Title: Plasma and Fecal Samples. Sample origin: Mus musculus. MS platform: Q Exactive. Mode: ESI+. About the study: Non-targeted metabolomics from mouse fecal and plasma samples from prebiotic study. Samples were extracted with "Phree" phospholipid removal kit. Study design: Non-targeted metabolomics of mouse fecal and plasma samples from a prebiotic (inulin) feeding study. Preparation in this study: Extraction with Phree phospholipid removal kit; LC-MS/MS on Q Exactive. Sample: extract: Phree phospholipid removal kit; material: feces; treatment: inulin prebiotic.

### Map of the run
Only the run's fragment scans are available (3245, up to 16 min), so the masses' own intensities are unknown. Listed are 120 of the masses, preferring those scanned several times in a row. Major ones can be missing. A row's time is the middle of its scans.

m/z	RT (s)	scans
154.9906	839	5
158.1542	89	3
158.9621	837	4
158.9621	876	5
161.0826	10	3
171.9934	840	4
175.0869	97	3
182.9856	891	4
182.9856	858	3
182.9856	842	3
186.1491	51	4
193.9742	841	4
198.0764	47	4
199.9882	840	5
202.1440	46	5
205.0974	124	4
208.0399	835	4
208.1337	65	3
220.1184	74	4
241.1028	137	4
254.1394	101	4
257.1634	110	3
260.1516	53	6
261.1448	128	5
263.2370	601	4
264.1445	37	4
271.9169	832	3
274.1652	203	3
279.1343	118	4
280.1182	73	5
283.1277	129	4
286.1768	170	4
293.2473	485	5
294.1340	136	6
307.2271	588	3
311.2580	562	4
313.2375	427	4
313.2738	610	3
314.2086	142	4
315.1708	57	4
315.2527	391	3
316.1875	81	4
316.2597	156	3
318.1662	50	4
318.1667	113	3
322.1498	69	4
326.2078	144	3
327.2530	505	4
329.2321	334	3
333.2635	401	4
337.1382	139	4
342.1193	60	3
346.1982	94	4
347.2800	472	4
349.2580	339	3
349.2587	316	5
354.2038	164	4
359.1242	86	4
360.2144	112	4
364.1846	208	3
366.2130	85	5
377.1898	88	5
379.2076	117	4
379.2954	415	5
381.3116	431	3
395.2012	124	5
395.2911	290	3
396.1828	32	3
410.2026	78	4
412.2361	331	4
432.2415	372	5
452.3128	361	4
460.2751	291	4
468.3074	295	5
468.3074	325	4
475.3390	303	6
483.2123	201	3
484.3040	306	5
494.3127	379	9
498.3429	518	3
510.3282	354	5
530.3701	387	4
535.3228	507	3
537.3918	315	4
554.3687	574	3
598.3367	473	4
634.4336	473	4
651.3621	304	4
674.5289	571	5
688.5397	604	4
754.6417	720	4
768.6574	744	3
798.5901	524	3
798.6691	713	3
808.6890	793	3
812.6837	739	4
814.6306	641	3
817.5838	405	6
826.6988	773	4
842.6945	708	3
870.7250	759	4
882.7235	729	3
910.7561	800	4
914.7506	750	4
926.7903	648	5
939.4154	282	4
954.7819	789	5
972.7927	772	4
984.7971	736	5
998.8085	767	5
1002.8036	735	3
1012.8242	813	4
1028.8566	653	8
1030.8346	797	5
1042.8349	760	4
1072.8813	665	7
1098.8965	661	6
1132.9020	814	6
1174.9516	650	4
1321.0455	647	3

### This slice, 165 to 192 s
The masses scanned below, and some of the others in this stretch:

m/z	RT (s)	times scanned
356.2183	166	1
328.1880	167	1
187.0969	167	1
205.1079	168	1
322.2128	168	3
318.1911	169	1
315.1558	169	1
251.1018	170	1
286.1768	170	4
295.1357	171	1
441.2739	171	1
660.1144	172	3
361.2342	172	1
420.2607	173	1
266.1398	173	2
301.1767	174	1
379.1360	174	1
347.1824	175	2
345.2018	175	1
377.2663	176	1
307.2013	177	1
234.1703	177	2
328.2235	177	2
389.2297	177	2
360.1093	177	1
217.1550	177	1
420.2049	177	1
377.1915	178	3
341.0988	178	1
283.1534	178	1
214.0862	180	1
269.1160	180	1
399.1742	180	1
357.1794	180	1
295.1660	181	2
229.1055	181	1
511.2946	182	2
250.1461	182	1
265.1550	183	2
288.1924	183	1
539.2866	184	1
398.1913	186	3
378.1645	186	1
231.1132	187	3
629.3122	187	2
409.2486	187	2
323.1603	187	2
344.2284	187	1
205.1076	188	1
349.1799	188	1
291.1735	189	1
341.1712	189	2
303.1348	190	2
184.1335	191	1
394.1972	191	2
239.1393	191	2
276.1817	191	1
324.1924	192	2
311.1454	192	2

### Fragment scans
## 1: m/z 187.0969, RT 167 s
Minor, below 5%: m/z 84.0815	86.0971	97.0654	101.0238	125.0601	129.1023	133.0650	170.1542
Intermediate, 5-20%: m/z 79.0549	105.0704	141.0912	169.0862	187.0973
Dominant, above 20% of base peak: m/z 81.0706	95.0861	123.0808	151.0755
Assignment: Peaks explained: 151.0755 C9H11O2+, 123.0808 C8H11O+, 95.0861 C7H11+. Composition C9H15O4+; not identified further. Confidence 1.00.

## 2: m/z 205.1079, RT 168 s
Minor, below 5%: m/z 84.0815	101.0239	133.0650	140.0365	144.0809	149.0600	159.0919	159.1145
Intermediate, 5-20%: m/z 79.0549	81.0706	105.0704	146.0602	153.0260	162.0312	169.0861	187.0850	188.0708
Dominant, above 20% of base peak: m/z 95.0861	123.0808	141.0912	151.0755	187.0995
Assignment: Ion C9H17O5+, likely [M+H]+ of C9H16O5; structure open. Confidence 0.98.
Chance of each structure for C9H16O5 [M+H]+: 4-hydroxynonanedioic acid, O=C(O)CCCCC(O)CCC(=O)O, p=15%; 3-hydroxynonanedioic acid, O=C(O)CCCCCC(O)CC(=O)O (in silico), p=8%; 2-hydroxynonanedioic acid, O=C(O)CCCCCCC(O)C(=O)O, p=7%; not listed, p=70%

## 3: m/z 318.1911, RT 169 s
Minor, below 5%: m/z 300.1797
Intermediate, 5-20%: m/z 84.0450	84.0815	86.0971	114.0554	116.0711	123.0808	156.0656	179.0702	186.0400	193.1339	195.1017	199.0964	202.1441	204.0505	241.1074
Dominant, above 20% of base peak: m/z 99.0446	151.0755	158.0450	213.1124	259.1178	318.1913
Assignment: Fragment formulas: 259.1178 C12H19O6+, 158.0450 C6H8NO4+, 151.0755 C9H11O2+, 99.0446 C5H7O2+. Best ion formula, uncertain: C15H28NO6+. Confidence 0.78.

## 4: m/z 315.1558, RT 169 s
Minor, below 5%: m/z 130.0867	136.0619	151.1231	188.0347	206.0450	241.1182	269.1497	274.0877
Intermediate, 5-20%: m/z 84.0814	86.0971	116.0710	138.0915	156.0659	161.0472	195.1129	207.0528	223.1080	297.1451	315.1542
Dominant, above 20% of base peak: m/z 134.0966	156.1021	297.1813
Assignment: Best ion formula, uncertain: C14H23N2O6+. This ion alone may not settle the call. Confidence 0.67.

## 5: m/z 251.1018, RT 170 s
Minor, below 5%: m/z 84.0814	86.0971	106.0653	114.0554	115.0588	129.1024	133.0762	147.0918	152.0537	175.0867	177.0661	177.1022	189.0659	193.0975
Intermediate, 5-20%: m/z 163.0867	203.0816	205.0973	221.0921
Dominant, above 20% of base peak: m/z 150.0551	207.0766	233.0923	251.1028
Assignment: Composition C12H15N2O4+; not identified further. Confidence 1.00.

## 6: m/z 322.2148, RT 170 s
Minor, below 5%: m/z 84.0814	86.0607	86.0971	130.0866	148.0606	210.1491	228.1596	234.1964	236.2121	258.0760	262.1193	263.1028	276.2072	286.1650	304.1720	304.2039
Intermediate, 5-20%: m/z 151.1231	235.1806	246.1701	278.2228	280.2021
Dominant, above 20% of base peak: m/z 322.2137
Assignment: Small ions: 130.0866 C6H12NO2+, 86.0971 C5H12N+, 86.0607 C4H8NO+, 84.0814 C5H10N+.

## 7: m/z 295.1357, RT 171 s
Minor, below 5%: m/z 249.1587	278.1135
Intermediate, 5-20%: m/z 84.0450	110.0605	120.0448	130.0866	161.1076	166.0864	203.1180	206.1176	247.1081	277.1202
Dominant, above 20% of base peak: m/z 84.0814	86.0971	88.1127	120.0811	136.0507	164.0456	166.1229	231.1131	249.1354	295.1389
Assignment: Small ions: 88.1127 C5H14N+, 86.0971 C5H12N+, 84.0814 C5H10N+, 84.0450 C4H6NO+.

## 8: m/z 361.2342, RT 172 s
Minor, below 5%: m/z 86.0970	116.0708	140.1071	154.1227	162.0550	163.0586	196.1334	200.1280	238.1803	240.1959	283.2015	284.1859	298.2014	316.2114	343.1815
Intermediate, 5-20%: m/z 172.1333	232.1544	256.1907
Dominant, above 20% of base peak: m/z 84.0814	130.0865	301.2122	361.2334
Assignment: Assigned product ions: 301.2122 C15H29N2O4+, 256.1907 C14H26NO3+, 232.1544 C11H22NO4+, 172.1333 C9H18NO2+, 130.0865 C6H12NO2+, 84.0814 C5H10N+. Ion C17H33N2O6+, likely [M+H]+ of C17H32N2O6; structure open. Confidence 0.92. Class: Carboxylic acids and derivatives.

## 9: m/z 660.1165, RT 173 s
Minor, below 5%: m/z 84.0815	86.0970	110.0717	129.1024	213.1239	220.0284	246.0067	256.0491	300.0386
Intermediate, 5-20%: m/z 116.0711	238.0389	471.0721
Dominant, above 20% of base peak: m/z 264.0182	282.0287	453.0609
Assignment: Ranked ion formulas (unconfirmed): C25H30N3O14S2+, score 0.65. The first would be C25H29N3O14S2 as [M+H]+. Assuming C25H30N3O14S2+: peaks explained: 453.0609 C18H17N2O10S+, 282.0287 C8H12NO8S+, 264.0182 C8H10NO7S+.

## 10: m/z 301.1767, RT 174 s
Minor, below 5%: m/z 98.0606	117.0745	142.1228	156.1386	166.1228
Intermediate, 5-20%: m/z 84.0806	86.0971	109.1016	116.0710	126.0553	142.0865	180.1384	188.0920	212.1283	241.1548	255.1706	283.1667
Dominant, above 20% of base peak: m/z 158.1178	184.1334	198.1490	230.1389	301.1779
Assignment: Fragment formulas: 230.1389 C11H20NO4+, 198.1490 C11H20NO2+, 184.1334 C10H18NO2+, 158.1178 C8H16NO2+. Ion C14H25N2O5+, likely [M+H]+ of C14H24N2O5; structure open. Confidence 0.78. Class: Carboxylic acids and derivatives.

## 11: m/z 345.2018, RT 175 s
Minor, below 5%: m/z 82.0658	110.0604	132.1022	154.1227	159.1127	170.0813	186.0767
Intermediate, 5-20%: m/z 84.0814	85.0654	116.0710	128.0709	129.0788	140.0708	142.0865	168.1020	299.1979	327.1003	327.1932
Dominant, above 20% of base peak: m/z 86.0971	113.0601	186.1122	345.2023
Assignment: Peaks explained: 186.1122 C9H16NO3+, 113.0601 C6H9O2+, 86.0971 C5H12N+. Best ion formula, uncertain: C16H29N2O6+. Confidence 0.78.

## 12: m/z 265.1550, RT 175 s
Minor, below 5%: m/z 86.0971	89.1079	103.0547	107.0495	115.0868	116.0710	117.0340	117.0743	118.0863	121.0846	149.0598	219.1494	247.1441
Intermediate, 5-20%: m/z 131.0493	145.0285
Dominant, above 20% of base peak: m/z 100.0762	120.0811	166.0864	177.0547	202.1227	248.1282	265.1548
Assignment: Fragments: 248.1282 C14H18NO3+, 177.0547 C10H9O3+, 166.0864 C9H12NO2+. [M+H]+ of C14H20N2O3; best candidate, uncertain: 2-(5-aminopentanoylamino)-3-phenylpropanoic acid, NCCCCC(=O)NC(Cc1ccccc1)C(=O)O. Confidence 0.56. Class: Carboxylic acids and derivatives.
Chance of each structure for C14H20N2O3 [M+H]+: 2-(5-aminopentanoylamino)-3-phenylpropanoic acid, NCCCCC(=O)NC(Cc1ccccc1)C(=O)O, p=56%; not listed, p=44%

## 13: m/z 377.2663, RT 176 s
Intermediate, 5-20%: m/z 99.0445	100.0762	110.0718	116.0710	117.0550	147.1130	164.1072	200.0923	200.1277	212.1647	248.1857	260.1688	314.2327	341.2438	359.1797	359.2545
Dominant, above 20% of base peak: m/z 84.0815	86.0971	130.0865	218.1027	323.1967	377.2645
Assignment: Small ions: 130.0865 C6H12NO2+, 116.0710 C5H10NO2+, 100.0762 C5H10NO+, 86.0971 C5H12N+, 84.0815 C5H10N+.

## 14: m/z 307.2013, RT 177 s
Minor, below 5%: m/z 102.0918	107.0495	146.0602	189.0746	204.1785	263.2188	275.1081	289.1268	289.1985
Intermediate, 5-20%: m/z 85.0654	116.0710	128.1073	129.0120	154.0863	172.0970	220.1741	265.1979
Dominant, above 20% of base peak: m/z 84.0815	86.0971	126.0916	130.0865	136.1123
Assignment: Ranked ion formulas (unconfirmed): C17H27N2O3+, score 0.41. Small ions: 136.1123 C9H14N+, 130.0865 C6H12NO2+, 126.0916 C7H12NO+, 86.0971 C5H12N+, 84.0815 C5H10N+.

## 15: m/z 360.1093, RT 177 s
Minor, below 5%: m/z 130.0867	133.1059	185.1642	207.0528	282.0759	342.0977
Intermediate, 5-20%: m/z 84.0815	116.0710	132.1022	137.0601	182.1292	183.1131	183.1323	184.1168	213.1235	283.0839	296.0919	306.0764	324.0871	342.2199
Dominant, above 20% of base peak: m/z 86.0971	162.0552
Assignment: Small ions: 132.1022 C6H14NO2+, 116.0710 C5H10NO2+, 86.0971 C5H12N+, 84.0815 C5H10N+.

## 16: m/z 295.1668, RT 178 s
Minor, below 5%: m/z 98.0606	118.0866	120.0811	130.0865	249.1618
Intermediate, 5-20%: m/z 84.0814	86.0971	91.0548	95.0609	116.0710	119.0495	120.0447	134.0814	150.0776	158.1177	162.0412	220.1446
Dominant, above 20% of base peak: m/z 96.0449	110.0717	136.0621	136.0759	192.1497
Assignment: Small ions: 136.0621 C5H6N5+, 116.0710 C5H10NO2+, 96.0449 C5H6NO+, 95.0609 C5H7N2+, 86.0971 C5H12N+.

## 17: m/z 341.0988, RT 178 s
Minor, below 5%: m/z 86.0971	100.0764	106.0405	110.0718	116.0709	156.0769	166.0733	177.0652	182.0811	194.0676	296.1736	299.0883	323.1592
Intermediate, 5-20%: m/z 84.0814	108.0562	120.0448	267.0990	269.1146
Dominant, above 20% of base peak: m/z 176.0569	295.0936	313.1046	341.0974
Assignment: Peaks explained: 313.1046 C14H13N6O3+, 295.0936 C14H11N6O2+, 267.0990 C13H11N6O+, 176.0569 C7H6N5O+, 120.0448 C7H6NO+, 108.0562 C5H6N3+. [M+H]+ of C15H12N6O4; best candidate, uncertain: Nc1nc2ncc(CN(C=O)c3ccc(C(=O)O)cc3)nc2c(=O)[nH]1. Confidence 0.54.
Chance of each structure for C15H12N6O4 [M+H]+: Nc1nc2ncc(CN(C=O)c3ccc(C(=O)O)cc3)nc2c(=O)[nH]1, p=54%; Nc1nc2ncc(CNc3ccc(C(=O)C(=O)O)cc3)nc2c(=O)[nH]1, p=5%; not listed, p=41%

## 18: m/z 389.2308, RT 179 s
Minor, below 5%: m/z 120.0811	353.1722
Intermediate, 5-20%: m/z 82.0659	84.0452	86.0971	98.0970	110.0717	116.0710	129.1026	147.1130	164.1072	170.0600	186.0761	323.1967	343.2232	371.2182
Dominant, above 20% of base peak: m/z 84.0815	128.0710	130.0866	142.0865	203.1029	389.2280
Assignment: Best ion formula, uncertain: C18H33N2O7+. This scan alone may not settle the call. Confidence 0.60.

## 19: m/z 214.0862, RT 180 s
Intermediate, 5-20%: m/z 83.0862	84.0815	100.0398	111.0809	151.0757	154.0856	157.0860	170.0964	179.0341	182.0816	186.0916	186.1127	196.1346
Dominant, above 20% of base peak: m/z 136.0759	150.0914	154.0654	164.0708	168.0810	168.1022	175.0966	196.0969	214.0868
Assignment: Composition C13H12NO2+; not identified further. This ion alone may not settle the call.

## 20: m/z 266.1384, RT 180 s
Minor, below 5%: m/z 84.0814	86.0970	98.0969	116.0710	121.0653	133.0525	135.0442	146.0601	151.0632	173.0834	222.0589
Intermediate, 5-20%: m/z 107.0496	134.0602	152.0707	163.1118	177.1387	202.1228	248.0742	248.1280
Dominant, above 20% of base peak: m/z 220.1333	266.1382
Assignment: Fragments: 220.1333 C13H18NO2+, 202.1228 C13H16NO+. Composition C14H20NO4+; not identified further. Confidence 1.00. Class: Organooxygen compounds.

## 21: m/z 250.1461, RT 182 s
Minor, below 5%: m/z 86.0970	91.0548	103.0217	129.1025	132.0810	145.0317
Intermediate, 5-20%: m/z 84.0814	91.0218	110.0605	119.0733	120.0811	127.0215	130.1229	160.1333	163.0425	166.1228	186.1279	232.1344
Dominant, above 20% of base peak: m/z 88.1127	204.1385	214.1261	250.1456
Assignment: Best ion formula, uncertain: C11H22NO5+. What was isolated is the M+2 isotope of that ion.

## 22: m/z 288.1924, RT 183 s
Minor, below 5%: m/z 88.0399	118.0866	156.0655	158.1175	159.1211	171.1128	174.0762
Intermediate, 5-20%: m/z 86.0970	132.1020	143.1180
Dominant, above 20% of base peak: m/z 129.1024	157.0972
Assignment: Assigned ions: 157.0972 C7H13N2O2+, 132.1020 C6H14NO2+, 129.1024 C6H13N2O+, 86.0970 C5H12N+. Ion C13H26N3O4+, likely [M+H]+ of C13H25N3O4; structure open. Confidence 0.97. Class: Carboxylic acids and derivatives.
Chance of each structure for C13H25N3O4 [M+H]+: Gly-Val-Leu, CC(C)CC(NC(=O)C(NC(=O)CN)C(C)C)C(=O)O, p=32%; Gly-Val-Ile, CCC(C)C(NC(=O)C(NC(=O)CN)C(C)C)C(=O)O, p=7%; not listed, p=61%

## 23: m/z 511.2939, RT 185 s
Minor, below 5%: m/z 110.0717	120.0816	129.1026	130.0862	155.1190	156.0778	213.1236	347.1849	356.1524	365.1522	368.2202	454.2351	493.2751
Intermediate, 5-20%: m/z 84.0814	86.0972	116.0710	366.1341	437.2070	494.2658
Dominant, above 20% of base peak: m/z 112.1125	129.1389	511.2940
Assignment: Ranked ion formulas (unconfirmed): C28H39N4O5+, score 0.15. Small ions: 129.1389 C7H17N2+, 116.0710 C5H10NO2+, 112.1125 C7H14N+, 86.0972 C5H12N+, 84.0814 C5H10N+.

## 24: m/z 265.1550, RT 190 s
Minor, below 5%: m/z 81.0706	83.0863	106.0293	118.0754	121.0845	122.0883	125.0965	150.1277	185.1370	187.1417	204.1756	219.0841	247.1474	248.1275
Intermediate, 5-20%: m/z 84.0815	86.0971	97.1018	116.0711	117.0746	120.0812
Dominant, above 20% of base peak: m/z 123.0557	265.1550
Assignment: Fragment formulas: 123.0557 C6H7N2O+, 120.0812 C8H10N+, 116.0711 C5H10NO2+, 84.0815 C5H10N+. Ion C14H21N2O3+, likely [M+H]+ of C14H20N2O3; structure open. Confidence 0.76.

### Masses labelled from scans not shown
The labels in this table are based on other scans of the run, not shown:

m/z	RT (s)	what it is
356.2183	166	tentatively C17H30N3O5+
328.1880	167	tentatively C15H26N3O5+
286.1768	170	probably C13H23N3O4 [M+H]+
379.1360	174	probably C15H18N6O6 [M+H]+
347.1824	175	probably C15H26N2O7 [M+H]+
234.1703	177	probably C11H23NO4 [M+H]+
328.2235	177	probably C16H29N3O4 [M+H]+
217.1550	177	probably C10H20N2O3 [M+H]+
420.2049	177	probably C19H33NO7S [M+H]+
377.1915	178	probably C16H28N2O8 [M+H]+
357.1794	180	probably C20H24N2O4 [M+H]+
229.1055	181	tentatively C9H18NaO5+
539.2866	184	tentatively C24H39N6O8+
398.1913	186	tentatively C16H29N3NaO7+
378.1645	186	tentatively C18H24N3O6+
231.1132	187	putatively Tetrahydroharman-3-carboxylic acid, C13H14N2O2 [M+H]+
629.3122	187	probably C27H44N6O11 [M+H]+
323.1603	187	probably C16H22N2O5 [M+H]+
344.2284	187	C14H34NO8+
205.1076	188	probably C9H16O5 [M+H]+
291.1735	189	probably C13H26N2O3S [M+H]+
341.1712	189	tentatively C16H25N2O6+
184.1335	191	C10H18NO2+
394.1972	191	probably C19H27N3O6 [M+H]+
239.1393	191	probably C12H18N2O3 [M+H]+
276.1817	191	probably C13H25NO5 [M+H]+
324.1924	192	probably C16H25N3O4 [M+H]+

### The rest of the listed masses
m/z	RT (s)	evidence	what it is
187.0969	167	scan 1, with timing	probably [M+H-H2O]+ of the molecule that gives 205.1079 (C9H16O5)
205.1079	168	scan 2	probably C9H16O5 [M+H]+
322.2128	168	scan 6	unlabelled
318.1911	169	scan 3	tentatively C15H28NO6+
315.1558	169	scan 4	tentatively C14H23N2O6+
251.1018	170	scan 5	C12H15N2O4+
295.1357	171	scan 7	unlabelled
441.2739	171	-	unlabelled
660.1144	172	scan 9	unlabelled
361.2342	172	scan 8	probably C17H32N2O6 [M+H]+
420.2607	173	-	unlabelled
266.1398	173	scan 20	C14H20NO4+
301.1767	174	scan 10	probably C14H24N2O5 [M+H]+
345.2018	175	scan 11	tentatively C16H29N2O6+
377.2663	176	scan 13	unlabelled
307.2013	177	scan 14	unlabelled
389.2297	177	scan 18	tentatively C18H33N2O7+
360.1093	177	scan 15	unlabelled
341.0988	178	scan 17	tentatively Nc1nc2ncc(CN(C=O)c3ccc(C(=O)O)cc3)nc2c(=O)[nH]1, C15H12N6O4 [M+H]+
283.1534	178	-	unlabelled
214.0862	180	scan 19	probably C13H12NO2+
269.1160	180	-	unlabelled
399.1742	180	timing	probably [M+Na]+ of the molecule that gives 377.1915 (C16H28N2O8)
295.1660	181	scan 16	unlabelled
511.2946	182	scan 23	unlabelled
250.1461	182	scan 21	perhaps an isotope peak of C11H22NO5+
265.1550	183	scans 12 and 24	tentatively 2-(5-aminopentanoylamino)-3-phenylpropanoic acid, C14H20N2O3 [M+H]+
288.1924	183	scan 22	probably C13H25N3O4 [M+H]+
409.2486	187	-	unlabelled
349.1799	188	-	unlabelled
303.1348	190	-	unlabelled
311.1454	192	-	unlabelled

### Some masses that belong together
- At 168 s, 2 masses probably come from one molecule, C9H16O5: 205.1079 [M+H]+ and 187.0969 [M+H-H2O]+.
- At 178 s, 2 masses probably come from one molecule, C16H28N2O8: 377.1915 [M+H]+ and 399.1742 [M+Na]+.